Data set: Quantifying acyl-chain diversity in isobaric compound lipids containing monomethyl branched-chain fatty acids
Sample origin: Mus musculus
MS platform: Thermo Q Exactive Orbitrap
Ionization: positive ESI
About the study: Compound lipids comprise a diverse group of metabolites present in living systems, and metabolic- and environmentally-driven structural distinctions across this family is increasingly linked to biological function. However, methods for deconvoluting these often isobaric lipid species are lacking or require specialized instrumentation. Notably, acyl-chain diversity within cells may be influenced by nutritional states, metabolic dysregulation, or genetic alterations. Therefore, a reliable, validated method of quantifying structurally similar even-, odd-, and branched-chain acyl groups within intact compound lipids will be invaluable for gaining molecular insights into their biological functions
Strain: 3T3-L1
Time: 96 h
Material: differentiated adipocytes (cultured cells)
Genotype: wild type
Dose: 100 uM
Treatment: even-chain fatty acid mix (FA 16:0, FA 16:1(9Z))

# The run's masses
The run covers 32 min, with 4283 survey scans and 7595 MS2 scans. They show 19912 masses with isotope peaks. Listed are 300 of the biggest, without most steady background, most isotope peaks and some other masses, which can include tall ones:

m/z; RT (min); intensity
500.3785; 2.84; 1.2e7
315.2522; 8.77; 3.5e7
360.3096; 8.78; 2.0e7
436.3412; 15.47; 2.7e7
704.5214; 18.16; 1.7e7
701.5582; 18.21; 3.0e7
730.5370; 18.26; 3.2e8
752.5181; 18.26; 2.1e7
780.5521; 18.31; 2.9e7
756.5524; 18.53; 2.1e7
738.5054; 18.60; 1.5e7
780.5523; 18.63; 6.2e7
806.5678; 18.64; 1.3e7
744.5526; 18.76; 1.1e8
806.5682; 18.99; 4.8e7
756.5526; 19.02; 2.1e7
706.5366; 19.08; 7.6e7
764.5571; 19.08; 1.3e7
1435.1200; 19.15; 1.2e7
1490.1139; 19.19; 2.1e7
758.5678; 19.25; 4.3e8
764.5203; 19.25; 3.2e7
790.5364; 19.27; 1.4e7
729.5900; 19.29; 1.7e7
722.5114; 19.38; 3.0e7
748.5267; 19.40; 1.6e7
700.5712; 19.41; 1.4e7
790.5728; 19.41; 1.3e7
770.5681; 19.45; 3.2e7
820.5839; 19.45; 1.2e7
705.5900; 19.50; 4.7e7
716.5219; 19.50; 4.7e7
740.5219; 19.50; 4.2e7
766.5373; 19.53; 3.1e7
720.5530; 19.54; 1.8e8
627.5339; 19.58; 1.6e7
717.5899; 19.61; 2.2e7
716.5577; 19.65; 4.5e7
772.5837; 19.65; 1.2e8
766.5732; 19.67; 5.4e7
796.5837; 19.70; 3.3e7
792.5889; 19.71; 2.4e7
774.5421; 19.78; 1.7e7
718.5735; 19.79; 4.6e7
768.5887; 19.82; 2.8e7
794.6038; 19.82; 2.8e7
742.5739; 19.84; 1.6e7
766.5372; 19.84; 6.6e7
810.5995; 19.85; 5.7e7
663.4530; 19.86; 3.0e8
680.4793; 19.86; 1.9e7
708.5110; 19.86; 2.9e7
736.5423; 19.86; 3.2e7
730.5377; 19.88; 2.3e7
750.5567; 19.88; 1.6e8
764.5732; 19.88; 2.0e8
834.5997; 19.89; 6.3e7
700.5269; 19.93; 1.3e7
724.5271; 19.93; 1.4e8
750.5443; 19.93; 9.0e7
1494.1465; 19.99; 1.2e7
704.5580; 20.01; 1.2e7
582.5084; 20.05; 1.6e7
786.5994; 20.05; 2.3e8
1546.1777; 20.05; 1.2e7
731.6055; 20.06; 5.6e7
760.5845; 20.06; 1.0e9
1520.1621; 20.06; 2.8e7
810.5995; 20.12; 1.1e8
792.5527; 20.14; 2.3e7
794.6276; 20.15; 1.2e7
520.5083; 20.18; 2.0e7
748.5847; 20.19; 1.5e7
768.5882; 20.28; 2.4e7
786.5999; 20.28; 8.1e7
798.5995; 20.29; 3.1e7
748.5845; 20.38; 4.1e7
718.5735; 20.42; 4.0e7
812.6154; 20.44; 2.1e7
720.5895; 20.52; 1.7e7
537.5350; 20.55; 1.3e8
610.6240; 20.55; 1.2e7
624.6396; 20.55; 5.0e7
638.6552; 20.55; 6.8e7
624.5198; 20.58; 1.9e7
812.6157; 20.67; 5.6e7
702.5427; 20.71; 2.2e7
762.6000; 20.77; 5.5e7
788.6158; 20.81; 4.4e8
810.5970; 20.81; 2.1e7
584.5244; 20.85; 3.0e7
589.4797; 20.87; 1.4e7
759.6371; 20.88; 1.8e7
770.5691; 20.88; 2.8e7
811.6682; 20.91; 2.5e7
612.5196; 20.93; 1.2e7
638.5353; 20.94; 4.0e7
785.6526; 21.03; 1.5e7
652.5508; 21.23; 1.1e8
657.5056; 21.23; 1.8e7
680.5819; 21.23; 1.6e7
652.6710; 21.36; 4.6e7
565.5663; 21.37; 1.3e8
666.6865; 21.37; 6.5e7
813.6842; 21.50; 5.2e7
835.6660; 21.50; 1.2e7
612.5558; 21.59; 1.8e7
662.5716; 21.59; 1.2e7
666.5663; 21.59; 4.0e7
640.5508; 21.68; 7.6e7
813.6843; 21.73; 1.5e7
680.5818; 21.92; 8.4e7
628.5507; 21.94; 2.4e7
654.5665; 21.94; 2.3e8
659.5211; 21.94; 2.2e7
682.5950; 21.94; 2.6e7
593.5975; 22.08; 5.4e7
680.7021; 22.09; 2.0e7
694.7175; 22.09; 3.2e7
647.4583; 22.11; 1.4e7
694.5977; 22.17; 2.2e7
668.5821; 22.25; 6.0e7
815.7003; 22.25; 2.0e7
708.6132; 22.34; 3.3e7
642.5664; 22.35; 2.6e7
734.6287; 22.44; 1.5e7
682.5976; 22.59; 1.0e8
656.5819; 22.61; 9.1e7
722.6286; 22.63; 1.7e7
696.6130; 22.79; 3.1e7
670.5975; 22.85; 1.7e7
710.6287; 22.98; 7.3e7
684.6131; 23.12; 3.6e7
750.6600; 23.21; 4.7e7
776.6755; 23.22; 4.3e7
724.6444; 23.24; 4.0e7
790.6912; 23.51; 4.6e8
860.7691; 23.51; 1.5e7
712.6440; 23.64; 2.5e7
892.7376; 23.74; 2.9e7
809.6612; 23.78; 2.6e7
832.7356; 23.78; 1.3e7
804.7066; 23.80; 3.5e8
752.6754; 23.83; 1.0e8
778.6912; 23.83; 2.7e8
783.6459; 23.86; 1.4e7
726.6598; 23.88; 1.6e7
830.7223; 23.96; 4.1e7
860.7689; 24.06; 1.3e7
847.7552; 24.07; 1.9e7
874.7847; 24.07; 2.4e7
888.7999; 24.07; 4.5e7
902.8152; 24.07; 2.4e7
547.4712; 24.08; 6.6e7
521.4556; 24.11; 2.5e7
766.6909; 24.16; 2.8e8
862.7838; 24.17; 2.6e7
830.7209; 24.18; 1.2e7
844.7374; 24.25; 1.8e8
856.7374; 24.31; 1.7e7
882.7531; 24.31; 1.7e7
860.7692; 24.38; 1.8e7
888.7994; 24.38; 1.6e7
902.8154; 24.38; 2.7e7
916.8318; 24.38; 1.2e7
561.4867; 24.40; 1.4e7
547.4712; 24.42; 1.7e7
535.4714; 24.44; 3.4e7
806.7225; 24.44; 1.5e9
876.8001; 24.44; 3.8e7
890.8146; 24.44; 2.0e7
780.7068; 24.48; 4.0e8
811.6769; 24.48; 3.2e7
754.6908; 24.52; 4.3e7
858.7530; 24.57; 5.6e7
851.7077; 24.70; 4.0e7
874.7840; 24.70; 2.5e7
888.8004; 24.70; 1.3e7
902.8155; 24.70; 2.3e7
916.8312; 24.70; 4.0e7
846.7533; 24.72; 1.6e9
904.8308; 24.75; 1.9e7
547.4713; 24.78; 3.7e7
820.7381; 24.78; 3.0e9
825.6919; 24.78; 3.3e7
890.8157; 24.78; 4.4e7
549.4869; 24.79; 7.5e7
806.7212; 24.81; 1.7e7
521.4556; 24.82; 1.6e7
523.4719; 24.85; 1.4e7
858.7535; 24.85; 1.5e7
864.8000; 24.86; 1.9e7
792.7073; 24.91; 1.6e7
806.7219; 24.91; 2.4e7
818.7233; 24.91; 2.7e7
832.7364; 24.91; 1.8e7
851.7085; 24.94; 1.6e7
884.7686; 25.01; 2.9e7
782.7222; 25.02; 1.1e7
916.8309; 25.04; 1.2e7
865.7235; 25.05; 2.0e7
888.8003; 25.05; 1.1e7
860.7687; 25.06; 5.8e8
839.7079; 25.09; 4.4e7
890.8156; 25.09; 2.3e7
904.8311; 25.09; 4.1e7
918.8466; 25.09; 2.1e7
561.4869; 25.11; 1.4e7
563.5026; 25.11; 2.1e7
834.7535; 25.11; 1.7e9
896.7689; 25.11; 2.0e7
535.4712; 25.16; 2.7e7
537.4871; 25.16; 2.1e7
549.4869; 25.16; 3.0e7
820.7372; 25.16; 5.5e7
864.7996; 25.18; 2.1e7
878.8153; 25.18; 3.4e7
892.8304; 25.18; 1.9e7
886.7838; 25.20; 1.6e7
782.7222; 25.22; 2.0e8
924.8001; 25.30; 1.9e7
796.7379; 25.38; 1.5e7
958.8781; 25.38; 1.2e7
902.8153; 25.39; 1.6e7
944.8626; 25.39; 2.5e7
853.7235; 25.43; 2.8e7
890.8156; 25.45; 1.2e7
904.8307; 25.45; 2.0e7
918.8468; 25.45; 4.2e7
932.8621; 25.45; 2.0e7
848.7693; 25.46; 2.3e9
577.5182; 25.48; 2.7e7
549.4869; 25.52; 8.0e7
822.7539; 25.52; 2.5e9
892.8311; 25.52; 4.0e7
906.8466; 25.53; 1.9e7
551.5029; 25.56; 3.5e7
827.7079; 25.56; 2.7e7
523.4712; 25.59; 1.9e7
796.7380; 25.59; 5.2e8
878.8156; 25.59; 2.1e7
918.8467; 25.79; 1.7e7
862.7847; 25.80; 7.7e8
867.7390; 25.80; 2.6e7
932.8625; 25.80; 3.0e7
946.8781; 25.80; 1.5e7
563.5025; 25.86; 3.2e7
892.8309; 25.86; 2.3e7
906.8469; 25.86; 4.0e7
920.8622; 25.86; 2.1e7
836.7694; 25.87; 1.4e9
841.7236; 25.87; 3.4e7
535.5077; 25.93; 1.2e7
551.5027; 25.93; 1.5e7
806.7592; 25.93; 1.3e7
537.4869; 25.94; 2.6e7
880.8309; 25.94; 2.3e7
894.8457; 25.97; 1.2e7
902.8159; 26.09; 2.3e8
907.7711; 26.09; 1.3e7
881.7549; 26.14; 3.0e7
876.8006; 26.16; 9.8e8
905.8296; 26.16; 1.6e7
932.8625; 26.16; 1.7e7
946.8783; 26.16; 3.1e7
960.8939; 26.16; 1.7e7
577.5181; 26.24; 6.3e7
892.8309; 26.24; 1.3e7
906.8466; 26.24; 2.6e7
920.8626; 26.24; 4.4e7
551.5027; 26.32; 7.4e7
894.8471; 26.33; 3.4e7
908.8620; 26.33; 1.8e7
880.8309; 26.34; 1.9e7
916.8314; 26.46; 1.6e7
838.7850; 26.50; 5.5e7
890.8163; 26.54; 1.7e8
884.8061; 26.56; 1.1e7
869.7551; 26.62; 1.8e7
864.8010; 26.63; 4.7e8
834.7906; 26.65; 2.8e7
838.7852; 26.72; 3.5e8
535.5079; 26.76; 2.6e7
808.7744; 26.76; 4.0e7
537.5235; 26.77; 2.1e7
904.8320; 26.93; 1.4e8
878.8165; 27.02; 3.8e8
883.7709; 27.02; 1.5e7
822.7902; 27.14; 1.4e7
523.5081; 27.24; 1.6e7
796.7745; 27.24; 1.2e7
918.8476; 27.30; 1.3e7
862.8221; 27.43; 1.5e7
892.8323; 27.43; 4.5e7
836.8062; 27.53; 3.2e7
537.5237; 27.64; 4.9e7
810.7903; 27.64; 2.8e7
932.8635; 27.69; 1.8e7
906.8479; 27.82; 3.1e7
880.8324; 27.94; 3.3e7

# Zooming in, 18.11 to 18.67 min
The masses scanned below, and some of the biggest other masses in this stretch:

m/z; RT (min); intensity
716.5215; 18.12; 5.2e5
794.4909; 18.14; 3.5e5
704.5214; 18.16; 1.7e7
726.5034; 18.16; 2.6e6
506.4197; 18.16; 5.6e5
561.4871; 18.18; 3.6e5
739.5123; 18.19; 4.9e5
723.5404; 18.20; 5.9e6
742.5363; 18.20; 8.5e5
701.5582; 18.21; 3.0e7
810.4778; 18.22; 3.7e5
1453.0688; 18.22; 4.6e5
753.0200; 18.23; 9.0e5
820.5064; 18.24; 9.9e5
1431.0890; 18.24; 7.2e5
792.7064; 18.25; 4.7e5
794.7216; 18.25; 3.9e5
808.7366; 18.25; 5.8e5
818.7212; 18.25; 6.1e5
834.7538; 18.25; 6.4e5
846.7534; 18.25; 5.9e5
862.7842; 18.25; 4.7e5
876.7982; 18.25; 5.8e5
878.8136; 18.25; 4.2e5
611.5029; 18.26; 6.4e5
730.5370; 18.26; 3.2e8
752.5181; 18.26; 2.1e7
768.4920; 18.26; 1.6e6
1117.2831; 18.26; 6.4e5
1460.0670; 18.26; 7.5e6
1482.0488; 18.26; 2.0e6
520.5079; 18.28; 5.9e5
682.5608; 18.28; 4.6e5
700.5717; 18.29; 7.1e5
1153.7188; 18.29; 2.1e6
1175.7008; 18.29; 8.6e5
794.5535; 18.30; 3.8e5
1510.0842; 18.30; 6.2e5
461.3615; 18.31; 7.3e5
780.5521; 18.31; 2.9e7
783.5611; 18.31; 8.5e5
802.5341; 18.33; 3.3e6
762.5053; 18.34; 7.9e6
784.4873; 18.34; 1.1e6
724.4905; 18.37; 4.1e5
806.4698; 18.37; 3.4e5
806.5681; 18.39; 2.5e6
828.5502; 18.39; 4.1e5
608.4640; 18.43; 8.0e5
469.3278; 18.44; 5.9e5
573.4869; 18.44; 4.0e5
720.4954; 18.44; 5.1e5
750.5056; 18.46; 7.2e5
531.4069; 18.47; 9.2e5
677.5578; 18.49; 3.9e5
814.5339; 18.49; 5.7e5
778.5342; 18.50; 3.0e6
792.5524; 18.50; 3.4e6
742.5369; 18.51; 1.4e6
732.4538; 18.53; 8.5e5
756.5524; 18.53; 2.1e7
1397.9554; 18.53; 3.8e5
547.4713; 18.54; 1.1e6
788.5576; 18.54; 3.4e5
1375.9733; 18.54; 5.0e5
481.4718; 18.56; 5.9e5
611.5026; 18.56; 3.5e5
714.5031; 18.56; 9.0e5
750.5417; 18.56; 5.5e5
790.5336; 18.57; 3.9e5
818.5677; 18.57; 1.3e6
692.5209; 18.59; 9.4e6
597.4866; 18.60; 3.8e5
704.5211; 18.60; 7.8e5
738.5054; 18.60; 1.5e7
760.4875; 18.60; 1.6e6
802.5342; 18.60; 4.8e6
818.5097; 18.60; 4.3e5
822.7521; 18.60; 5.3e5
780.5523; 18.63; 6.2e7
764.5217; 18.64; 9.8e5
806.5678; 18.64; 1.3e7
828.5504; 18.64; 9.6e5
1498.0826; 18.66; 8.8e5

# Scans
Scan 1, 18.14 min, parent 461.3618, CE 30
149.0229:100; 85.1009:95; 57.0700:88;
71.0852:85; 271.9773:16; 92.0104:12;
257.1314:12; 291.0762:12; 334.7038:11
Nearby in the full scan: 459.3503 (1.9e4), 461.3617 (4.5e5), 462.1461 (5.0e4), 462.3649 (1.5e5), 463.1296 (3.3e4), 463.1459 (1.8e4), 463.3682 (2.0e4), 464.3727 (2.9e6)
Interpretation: [M+H]+ of C29H48O4; a weak lead is CC(C)CCCCCCCCOC(=O)c1ccccc1C(=O)OCCCCCCCC(C)C or something close to it.
Structure candidates for C29H48O4 [M+H]+, most likely first: CC(C)CCCCCCCCOC(=O)c1ccccc1C(=O)OCCCCCCCC(C)C (0.16); 1-O-decyl 2-O-undecyl benzene-1,2-dicarboxylate, CCCCCCCCCCCOC(=O)c1ccccc1C(=O)OCCCCCCCCCC (0.08); CC(C)CCCCCCCCCCOC(=O)c1ccccc1C(=O)OCCCCCC(C)C (0.05); 1-O-decyl 2-O-(9-methyldecyl) benzene-1,2-dicarboxylate, CCCCCCCCCCOC(=O)c1ccccc1C(=O)OCCCCCCCCC(C)C (0.04); 2-O-(8-methylnonyl) 1-O-undecyl benzene-1,2-dicarboxylate, CCCCCCCCCCCOC(=O)c1ccccc1C(=O)OCCCCCCCC(C)C (0.03); none of these (0.64)

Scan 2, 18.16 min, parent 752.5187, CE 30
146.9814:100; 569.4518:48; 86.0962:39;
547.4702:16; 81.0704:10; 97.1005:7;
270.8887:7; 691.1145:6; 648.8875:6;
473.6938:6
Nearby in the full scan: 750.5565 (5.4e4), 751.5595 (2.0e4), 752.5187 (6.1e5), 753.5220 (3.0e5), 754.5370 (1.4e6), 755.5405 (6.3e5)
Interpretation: Ion formula C40H76NNaO8P+; adduct and structure open. Class: Glycerophospholipids.

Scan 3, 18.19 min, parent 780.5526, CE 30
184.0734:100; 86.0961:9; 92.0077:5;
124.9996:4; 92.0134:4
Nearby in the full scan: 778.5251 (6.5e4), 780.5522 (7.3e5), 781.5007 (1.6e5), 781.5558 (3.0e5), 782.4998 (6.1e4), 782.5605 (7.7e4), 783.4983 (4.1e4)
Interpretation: Level 3: PC 36:5 | C44H78NO8P | [M+H]+.

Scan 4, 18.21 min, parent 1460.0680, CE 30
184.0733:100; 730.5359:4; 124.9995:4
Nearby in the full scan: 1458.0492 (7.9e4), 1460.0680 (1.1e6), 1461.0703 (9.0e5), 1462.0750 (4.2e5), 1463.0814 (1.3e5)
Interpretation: Probably PC 32:2, C40H76NO8P, as [2M+H]+. Another ion of the same compound would help confirm this.

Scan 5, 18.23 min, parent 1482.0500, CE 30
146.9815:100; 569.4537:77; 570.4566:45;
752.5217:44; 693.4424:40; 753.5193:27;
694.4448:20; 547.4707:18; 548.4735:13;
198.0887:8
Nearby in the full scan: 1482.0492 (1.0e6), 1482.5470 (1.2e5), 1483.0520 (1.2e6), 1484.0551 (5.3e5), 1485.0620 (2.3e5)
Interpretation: Appears at about the same time as scan 4, and the two masses fit one molecule, C40H76NO8P, as [2M+H]+ there and [2M+Na]+ here. That would make the ion C80H152N2NaO16P2+.

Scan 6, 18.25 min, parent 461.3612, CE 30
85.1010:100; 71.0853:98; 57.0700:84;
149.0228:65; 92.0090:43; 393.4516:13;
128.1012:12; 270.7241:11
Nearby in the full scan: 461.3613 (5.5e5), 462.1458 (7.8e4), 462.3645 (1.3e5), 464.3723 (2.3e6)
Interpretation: [M+H]+ of C29H48O4; a weak lead is CC(C)CCCCCCCCOC(=O)c1ccccc1C(=O)OCCCCCCCC(C)C or something close to it.
Structure candidates for C29H48O4 [M+H]+, most likely first: CC(C)CCCCCCCCOC(=O)c1ccccc1C(=O)OCCCCCCCC(C)C (0.16); 1-O-decyl 2-O-undecyl benzene-1,2-dicarboxylate, CCCCCCCCCCCOC(=O)c1ccccc1C(=O)OCCCCCCCCCC (0.08); CC(C)CCCCCCCCCCOC(=O)c1ccccc1C(=O)OCCCCCC(C)C (0.05); 1-O-decyl 2-O-(9-methyldecyl) benzene-1,2-dicarboxylate, CCCCCCCCCCOC(=O)c1ccccc1C(=O)OCCCCCCCCC(C)C (0.04); 2-O-(8-methylnonyl) 1-O-undecyl benzene-1,2-dicarboxylate, CCCCCCCCCCCOC(=O)c1ccccc1C(=O)OCCCCCCCC(C)C (0.03); none of these (0.64)

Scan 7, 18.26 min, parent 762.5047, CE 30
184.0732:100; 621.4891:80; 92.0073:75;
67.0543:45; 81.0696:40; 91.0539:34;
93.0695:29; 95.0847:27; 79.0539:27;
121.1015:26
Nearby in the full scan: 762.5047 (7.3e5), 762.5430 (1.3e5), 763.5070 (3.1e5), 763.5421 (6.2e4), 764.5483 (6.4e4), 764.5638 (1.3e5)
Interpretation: Ion formula C43H73NO8P+; adduct and structure open. This scan alone may not settle the call.

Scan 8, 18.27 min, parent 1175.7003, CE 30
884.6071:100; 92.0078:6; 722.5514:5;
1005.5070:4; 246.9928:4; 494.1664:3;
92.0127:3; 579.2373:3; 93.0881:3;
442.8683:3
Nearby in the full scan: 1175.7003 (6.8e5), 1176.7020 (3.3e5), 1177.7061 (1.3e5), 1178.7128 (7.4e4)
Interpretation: [M+Na]+ of C57H104N2O21; a weak lead is GM3 d18:1/16:0, CCCCCCCCCCCCCC=CC(O)C(COC1OC(CO)C(OC2OC(CO)C(O)C(OC3(C(=O)O)CC(O)C(NC(C)=O)C(C(O)C(O)CO)O3)C2O)C(O)C1O)NC(=O)CCCCCCCCCCCCCCC or something close to it. Class: Sphingolipids. Another ion of the same compound would help confirm this.

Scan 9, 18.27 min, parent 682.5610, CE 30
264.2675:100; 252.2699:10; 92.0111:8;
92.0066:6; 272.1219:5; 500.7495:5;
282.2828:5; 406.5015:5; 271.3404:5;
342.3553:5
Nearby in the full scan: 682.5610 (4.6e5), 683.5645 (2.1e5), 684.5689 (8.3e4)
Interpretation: Candidate ion formulas, none certain: C40H76NO7+, score 0.23.

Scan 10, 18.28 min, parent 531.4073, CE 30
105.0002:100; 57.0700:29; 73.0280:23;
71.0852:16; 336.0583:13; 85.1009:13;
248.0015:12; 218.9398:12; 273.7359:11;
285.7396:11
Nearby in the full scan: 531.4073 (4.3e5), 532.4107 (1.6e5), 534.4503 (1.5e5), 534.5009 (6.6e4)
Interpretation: Tentative composition C30H59O5S+.
Structure candidates for C30H58O5S [M+H]+, most likely first: Didodecyl 3,3'-sulphinylbispropionate, CCCCCCCCCCCCOC(=O)CC[S+]([O-])CCC(=O)OCCCCCCCCCCCC (0.28); CCCCCCCCCCCCOC(=O)CCSCCC(=O)OCCCCCCCCCCCCO (in silico) (0.03); none of these (0.69)

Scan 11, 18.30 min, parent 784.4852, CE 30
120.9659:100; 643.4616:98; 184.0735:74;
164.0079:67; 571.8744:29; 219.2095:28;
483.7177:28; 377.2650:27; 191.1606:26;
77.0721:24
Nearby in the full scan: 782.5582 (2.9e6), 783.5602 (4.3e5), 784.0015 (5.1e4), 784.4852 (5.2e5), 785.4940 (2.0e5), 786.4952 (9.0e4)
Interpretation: Elutes with scan 7, and together they fit one molecule, C43H72NO8P, as [M+H]+ there and [M+Na]+ here. So this ion is probably C43H72NNaO8P+.

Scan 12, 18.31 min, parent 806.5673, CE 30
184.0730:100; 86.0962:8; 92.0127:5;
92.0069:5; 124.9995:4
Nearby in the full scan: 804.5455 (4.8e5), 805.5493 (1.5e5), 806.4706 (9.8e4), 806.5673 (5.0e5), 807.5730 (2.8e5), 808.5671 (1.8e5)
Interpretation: [M+H]+ of PC 38:6, C46H80NO8P (rule-based lipid annotation).

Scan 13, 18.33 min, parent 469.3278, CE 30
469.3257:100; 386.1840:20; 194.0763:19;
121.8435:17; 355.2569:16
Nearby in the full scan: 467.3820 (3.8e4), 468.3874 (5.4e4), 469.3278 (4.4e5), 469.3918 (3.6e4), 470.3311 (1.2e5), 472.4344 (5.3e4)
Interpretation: Tentative composition C28H46NaO4+. Another ion of the same compound would help confirm this.

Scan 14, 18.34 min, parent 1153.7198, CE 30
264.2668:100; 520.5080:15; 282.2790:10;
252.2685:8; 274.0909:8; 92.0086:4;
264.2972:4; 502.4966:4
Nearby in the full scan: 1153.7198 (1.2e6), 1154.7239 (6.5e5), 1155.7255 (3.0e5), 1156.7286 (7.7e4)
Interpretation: Elutes with scan 8, and together they fit one molecule, C57H104N2O21, as [M+Na]+ there and [M+H]+ here. [M+H]+ of C57H104N2O21; a weak lead is GM3 d18:1/16:0, CCCCCCCCCCCCCC=CC(O)C(COC1OC(CO)C(OC2OC(CO)C(O)C(OC3(C(=O)O)CC(O)C(NC(C)=O)C(C(O)C(O)CO)O3)C2O)C(O)C1O)NC(=O)CCCCCCCCCCCCCCC or something close to it.

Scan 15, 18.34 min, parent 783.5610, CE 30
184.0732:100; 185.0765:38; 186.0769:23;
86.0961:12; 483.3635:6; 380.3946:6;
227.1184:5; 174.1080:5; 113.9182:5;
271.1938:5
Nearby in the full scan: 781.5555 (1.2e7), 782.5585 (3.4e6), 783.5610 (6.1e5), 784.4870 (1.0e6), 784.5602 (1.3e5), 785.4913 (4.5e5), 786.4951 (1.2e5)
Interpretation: Tentative composition C43H80N2O8P+. Another ion of the same compound would help confirm this.

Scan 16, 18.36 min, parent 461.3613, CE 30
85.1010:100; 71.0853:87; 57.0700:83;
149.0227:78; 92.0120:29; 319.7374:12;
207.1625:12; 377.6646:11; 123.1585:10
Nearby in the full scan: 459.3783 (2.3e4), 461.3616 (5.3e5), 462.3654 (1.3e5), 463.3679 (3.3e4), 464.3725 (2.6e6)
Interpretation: [M+H]+ of C29H48O4; a weak lead is CC(C)CCCCCCCCOC(=O)c1ccccc1C(=O)OCCCCCCCC(C)C or something close to it. Class: Benzene and substituted derivatives.
Structure candidates for C29H48O4 [M+H]+, most likely first: CC(C)CCCCCCCCOC(=O)c1ccccc1C(=O)OCCCCCCCC(C)C (0.16); 1-O-decyl 2-O-undecyl benzene-1,2-dicarboxylate, CCCCCCCCCCCOC(=O)c1ccccc1C(=O)OCCCCCCCCCC (0.08); CC(C)CCCCCCCCCCOC(=O)c1ccccc1C(=O)OCCCCCC(C)C (0.05); 1-O-decyl 2-O-(9-methyldecyl) benzene-1,2-dicarboxylate, CCCCCCCCCCOC(=O)c1ccccc1C(=O)OCCCCCCCCC(C)C (0.04); 2-O-(8-methylnonyl) 1-O-undecyl benzene-1,2-dicarboxylate, CCCCCCCCCCCOC(=O)c1ccccc1C(=O)OCCCCCCCC(C)C (0.03); none of these (0.64)

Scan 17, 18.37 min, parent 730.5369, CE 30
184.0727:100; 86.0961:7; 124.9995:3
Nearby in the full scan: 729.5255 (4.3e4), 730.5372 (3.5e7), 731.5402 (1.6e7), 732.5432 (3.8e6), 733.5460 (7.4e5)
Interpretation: Appears at about the same time as scan 4, and the two masses fit one molecule, C40H76NO8P, as [2M+H]+ there and [M+H]+ here. So this ion is probably C40H77NO8P+.

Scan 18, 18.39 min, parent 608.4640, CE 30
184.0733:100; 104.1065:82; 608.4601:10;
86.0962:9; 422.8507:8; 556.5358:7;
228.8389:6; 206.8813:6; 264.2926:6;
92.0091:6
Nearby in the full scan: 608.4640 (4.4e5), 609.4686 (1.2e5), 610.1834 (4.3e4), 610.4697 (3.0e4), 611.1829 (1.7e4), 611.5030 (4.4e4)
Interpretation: lysophosphatidylcholine; LPC 24:0; C32H66NO7P; [M+H]+. The spectrum gives chain length, not branching or attachment site.

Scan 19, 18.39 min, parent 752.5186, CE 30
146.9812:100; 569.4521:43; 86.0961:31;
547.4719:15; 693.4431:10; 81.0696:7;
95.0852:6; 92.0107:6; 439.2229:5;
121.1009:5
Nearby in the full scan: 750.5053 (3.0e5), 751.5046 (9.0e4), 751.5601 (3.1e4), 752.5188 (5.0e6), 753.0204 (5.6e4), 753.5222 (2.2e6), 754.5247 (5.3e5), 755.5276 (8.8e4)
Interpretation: Ion formula C40H76NNaO8P+; adduct and structure open.

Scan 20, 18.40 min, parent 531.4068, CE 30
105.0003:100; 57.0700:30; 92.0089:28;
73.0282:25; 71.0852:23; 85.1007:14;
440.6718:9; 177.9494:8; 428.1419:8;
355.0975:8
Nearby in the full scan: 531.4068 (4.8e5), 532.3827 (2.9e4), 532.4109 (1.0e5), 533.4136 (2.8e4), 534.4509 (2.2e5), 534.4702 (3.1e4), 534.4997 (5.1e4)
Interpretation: Tentative composition C30H59O5S+.
Structure candidates for C30H58O5S [M+H]+, most likely first: Didodecyl 3,3'-sulphinylbispropionate, CCCCCCCCCCCCOC(=O)CC[S+]([O-])CCC(=O)OCCCCCCCCCCCC (0.28); CCCCCCCCCCCCOC(=O)CCSCCC(=O)OCCCCCCCCCCCCO (in silico) (0.03); none of these (0.69)

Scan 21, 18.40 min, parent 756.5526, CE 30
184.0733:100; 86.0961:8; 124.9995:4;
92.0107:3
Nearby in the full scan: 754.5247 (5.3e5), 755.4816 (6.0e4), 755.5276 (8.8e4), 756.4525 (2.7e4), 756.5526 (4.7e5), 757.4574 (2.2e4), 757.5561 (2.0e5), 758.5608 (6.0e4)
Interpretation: PC 34:3, C42H78NO8P, [M+H]+; phosphatidylcholine by its class-specific fragments.

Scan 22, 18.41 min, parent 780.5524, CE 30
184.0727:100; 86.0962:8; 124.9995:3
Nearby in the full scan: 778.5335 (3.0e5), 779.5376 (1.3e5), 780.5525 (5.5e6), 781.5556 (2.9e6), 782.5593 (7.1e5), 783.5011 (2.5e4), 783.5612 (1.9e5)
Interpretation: [M+H]+ of PC 36:5, C44H78NO8P (rule-based lipid annotation).

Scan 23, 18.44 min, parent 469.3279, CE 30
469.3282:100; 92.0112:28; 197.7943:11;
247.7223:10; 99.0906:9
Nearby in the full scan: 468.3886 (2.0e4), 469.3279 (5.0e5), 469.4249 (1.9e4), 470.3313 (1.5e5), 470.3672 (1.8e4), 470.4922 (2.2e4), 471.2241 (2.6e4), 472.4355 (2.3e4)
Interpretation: Tentative composition C28H46NaO4+. Another ion of the same compound would help confirm this.

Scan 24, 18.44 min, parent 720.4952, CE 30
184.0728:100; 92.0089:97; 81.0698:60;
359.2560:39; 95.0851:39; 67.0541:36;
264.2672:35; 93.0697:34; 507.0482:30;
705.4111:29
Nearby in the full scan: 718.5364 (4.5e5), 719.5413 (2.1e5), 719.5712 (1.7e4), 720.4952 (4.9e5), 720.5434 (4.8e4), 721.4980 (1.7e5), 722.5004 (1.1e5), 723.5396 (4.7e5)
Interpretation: Tentative composition C41H71NO7P+. Another ion of the same compound would help confirm this.

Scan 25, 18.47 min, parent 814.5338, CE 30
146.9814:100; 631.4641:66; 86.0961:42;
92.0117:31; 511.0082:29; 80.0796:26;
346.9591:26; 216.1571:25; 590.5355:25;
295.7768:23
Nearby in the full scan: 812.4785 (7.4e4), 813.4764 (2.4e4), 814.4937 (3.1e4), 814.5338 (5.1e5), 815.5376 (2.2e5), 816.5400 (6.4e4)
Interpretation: Ion formula C45H78NNaO8P+; adduct and structure open. Another ion of the same compound would help confirm this.

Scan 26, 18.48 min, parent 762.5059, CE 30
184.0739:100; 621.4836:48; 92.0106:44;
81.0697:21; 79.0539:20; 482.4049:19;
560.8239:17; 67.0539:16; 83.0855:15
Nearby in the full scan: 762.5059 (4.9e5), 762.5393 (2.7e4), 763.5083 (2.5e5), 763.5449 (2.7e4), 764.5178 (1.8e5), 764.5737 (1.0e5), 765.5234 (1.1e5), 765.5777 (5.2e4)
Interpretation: Tentative composition C43H73NO8P+.

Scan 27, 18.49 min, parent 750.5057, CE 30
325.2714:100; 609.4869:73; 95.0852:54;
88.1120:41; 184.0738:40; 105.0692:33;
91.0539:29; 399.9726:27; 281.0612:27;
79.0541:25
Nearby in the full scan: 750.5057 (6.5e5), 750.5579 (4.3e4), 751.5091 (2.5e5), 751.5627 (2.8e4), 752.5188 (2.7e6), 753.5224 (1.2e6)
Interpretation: Neutral losses: C2H8NO4P to 609.4869. Ion formula C42H73NO8P+; adduct and structure open.

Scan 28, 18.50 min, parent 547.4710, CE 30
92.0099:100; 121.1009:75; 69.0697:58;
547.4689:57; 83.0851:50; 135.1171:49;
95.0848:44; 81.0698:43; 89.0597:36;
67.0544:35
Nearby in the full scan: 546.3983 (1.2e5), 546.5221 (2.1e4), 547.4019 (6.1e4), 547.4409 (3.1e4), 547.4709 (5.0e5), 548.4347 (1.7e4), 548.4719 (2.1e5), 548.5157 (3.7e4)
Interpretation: Tentative composition C35H63O4+.

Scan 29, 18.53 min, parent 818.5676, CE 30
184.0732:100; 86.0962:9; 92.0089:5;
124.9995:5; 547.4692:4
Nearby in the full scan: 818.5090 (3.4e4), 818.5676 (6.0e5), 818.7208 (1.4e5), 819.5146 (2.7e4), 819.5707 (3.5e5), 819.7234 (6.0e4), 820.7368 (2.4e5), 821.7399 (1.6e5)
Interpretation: Ion formula C47H81NO8P+; adduct and structure open.

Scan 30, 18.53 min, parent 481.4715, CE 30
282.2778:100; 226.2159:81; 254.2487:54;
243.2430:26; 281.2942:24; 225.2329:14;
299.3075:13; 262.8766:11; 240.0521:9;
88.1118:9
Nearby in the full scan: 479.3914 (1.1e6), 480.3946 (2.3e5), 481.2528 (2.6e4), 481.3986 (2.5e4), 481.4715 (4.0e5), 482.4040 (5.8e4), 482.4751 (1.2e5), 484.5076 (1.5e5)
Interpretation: Likely formula C30H60N2O2 ([M+H]+, ion C30H61N2O2+).
Structure candidates for C30H60N2O2 [M+H]+, most likely first: CCCCCCCCCCCCCCCC(=O)NCCNC(=O)CCCCCCCCCCC (in silico) (0.20); N-[2-(tetradecanoylamino)ethyl]tetradecanamide, CCCCCCCCCCCCCC(=O)NCCNC(=O)CCCCCCCCCCCCC (0.09); none of these (0.71)

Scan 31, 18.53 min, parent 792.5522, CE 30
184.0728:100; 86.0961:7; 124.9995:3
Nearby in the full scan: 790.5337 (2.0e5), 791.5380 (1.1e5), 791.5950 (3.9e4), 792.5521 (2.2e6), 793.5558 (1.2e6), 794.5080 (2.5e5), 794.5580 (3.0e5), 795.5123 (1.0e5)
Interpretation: Ion formula C45H79NO8P+; adduct and structure open.

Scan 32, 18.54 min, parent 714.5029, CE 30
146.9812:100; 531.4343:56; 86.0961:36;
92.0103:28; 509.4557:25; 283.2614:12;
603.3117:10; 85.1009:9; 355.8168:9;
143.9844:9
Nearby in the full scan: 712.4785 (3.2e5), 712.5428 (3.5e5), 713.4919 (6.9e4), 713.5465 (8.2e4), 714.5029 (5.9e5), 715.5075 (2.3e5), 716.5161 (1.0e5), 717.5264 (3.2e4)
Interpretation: Likely formula C37H74NO8P ([M+Na]+, ion C37H74NNaO8P+).

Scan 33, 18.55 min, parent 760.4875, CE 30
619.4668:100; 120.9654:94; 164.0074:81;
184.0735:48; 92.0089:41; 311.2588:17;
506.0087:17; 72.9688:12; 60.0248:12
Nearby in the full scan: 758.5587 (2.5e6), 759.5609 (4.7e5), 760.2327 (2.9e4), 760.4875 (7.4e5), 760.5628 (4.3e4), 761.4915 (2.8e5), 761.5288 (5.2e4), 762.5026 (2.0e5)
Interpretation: Ion formula C41H72NNaO8P+; adduct and structure open. Class: Glycerophospholipids.

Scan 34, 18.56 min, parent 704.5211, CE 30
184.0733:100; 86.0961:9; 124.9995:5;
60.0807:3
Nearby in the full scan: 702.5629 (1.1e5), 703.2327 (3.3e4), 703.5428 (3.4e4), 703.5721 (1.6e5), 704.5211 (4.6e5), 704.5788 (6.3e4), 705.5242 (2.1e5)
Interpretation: Fragments are those of a phosphatidylcholine. Mass fits PC 30:1, C38H74NO8P, as [M+H]+.

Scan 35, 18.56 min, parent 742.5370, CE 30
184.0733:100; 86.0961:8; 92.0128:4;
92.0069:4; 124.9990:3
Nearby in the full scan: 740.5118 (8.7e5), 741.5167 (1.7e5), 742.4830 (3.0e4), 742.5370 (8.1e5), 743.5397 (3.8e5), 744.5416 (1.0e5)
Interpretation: Ion formula C41H77NO8P+; adduct and structure open.

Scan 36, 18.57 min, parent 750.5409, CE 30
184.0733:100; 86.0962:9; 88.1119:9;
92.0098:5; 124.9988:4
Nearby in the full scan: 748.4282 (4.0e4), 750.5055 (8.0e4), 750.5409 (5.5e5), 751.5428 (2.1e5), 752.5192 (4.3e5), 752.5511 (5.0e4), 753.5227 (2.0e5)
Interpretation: Tentative composition C43H77NO7P+. Class: Glycerophospholipids.

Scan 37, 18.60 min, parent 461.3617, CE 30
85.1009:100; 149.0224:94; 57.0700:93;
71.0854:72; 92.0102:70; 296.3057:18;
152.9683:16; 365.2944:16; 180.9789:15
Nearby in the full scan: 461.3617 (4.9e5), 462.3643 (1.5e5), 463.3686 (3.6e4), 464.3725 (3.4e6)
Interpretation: Ion formula C29H49O4+; adduct and structure open.

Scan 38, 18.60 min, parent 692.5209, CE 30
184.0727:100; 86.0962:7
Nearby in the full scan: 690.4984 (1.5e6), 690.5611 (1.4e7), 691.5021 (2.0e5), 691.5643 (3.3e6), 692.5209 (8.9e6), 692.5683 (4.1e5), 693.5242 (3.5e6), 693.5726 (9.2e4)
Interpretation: Elutes with scan 32, and the two masses fit one molecule, C37H74NO8P, as [M+Na]+ there and [M+H]+ here. Lipid: PC 29:0 (C37H74NO8P, [M+H]+).

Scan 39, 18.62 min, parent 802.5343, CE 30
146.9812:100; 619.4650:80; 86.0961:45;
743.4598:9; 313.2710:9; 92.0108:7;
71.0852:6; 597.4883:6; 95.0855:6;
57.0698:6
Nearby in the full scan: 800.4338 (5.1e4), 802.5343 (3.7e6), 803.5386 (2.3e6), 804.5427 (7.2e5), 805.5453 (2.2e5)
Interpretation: Likely formula C44H78NO8P ([M+Na]+, ion C44H78NNaO8P+). Class: Glycerophospholipids.

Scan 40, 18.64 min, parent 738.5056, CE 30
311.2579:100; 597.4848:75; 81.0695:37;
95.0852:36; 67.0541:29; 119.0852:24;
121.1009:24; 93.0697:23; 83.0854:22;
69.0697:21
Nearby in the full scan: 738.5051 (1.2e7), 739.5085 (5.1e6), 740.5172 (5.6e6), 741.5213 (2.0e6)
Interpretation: Ion formula C41H73NO8P+; adduct and structure open.

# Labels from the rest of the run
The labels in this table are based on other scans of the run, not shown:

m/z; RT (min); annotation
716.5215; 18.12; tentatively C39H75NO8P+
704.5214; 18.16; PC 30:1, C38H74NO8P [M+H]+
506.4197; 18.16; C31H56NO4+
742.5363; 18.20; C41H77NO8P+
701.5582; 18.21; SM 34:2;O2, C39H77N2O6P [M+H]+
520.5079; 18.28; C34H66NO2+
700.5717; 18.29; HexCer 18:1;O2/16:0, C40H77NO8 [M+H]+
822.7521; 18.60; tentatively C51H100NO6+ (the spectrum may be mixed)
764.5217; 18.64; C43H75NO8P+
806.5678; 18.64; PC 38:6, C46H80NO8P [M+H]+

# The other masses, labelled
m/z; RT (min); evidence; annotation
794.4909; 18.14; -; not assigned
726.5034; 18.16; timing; probably [M+Na]+ of the molecule that gives 704.5214 (PC 30:1)
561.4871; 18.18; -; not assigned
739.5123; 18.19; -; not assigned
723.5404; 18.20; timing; probably [M+Na]+ of the molecule that gives 701.5582 (SM 34:2;O2)
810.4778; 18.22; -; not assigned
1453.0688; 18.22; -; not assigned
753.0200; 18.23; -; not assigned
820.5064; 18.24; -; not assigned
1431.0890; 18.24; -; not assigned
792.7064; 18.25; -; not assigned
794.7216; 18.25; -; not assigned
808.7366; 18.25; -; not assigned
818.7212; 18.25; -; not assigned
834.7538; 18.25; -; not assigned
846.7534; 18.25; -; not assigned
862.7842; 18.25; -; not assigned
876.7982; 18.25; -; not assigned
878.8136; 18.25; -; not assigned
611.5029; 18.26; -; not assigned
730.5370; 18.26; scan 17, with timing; probably [M+H]+ of the molecule that gives 1460.0670 (likely PC 32:2)
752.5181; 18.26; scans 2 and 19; C40H76NNaO8P+, which with 768.4920 fits [M+Na]+ of C40H76NO8P
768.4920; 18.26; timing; probably [M+K]+ of the molecule that gives 752.5181 (C40H76NO8P)
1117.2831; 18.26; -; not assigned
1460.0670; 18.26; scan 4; likely PC 32:2, C40H76NO8P [2M+H]+
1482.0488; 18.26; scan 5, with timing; probably [2M+Na]+ of the molecule that gives 1460.0670 (likely PC 32:2)
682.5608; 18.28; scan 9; not assigned
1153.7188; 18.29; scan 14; tentatively GM3 d18:1/16:0 or an isomer, C57H104N2O21 [M+H]+
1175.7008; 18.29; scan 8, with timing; probably [M+Na]+ of the molecule that gives 1153.7188 (tentatively GM3 d18:1/16:0 or an isomer)
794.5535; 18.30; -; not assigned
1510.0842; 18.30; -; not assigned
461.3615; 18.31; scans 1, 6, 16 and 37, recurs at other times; tentatively CC(C)CCCCCCCCOC(=O)c1ccccc1C(=O)OCCCCCCCC(C)C or an isomer, C29H48O4 [M+H]+, usually a lab contaminant (perhaps background, or a peak's tail)
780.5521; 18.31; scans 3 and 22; PC 36:5, C44H78NO8P [M+H]+
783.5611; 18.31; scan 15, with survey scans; probably an isotope peak of 780.5521, and not the ion that its scan alone suggests
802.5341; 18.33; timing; probably [M+Na]+ of the molecule that gives 780.5521 (PC 36:5)
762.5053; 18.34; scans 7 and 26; probably C43H73NO8P+, which with 784.4873 and 806.4698 fits [M+H]+ of C43H72NO8P
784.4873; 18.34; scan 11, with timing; probably [M+Na]+ of the molecule that gives 762.5053 (C43H72NO8P)
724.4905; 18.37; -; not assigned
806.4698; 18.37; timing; probably [M+2Na-H]+ of the molecule that gives 762.5053 (C43H72NO8P)
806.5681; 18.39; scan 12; PC 38:6, C46H80NO8P [M+H]+
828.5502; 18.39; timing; probably [M+Na]+ of the molecule that gives 806.5681 (PC 38:6)
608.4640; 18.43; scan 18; LPC 24:0, C32H66NO7P [M+H]+
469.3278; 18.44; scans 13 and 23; tentatively C28H46NaO4+
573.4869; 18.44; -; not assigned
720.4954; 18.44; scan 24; tentatively C41H71NO7P+
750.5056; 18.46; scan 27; C42H73NO8P+
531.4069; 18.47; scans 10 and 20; tentatively C30H59O5S+
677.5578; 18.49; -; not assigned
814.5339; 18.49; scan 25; probably C45H78NNaO8P+
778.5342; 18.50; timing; probably [M+Na]+ of the molecule that gives 756.5524 (PC 34:3)
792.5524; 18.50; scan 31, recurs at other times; C45H79NO8P+ (perhaps background, or a peak's tail)
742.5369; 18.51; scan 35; C41H77NO8P+
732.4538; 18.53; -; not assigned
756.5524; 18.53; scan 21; PC 34:3, C42H78NO8P [M+H]+
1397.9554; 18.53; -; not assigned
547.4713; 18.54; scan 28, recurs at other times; tentatively C35H63O4+ (perhaps background, or a peak's tail)
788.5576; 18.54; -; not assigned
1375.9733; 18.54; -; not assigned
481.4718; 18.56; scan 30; probably C30H60N2O2 [M+H]+
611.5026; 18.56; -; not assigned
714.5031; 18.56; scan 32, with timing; probably [M+Na]+ of the molecule that gives 692.5209 (PC 29:0)
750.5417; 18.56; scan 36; tentatively C43H77NO7P+
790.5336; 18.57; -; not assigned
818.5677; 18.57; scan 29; C47H81NO8P+
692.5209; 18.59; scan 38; PC 29:0, C37H74NO8P [M+H]+
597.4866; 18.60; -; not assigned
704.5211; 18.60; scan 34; PC 30:1, C38H74NO8P [M+H]+
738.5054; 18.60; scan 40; C41H73NO8P+
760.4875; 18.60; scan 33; C41H72NNaO8P+
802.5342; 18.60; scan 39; probably C44H78NO8P [M+Na]+
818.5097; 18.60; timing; probably [M+K]+ of the molecule that gives 802.5342 (C44H78NO8P)
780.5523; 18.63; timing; probably [M+H]+ of the molecule that gives 802.5342 (C44H78NO8P)
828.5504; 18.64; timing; probably [M+Na]+ of the molecule that gives 806.5678 (PC 38:6)
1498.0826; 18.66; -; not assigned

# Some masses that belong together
- At 18.16 min, 2 masses probably come from one molecule, PC 30:1 (C38H74NO8P): 704.5214 [M+H]+ and 726.5034 [M+Na]+.
- At 18.21 min, 2 masses probably come from one molecule, SM 34:2;O2 (C39H77N2O6P): 701.5582 [M+H]+ and 723.5404 [M+Na]+.
- At 18.26 min, 3 masses probably come from one molecule, likely PC 32:2 (C40H76NO8P): 1460.0670 [2M+H]+, 730.5370 [M+H]+ and 1482.0488 [2M+Na]+.
- At 18.26 min, 2 masses probably come from one molecule, C40H76NO8P: 752.5181 [M+Na]+ and 768.4920 [M+K]+.
- At 18.29 min, 2 masses probably come from one molecule, tentatively GM3 d18:1/16:0 or an isomer (C57H104N2O21): 1153.7188 [M+H]+ and 1175.7008 [M+Na]+.
- At 18.31 min, 2 masses probably come from one molecule, PC 36:5 (C44H78NO8P): 780.5521 [M+H]+ and 802.5341 [M+Na]+.
- At 18.34 min, 3 masses probably come from one molecule, C43H72NO8P: 762.5053 [M+H]+, 784.4873 [M+Na]+ and 806.4698 [M+2Na-H]+.
- At 18.39 min, 2 masses probably come from one molecule, PC 38:6 (C46H80NO8P): 806.5681 [M+H]+ and 828.5502 [M+Na]+.
- At 18.53 min, 2 masses probably come from one molecule, PC 34:3 (C42H78NO8P): 756.5524 [M+H]+ and 778.5342 [M+Na]+.
- At 18.59 min, 2 masses probably come from one molecule, PC 29:0 (C37H74NO8P): 692.5209 [M+H]+ and 714.5031 [M+Na]+.
- At 18.60 min, 3 masses probably come from one molecule, C44H78NO8P: 802.5342 [M+Na]+, 780.5523 [M+H]+ and 818.5097 [M+K]+.
- At 18.64 min, 2 masses probably come from one molecule, PC 38:6 (C46H80NO8P): 806.5678 [M+H]+ and 828.5504 [M+Na]+.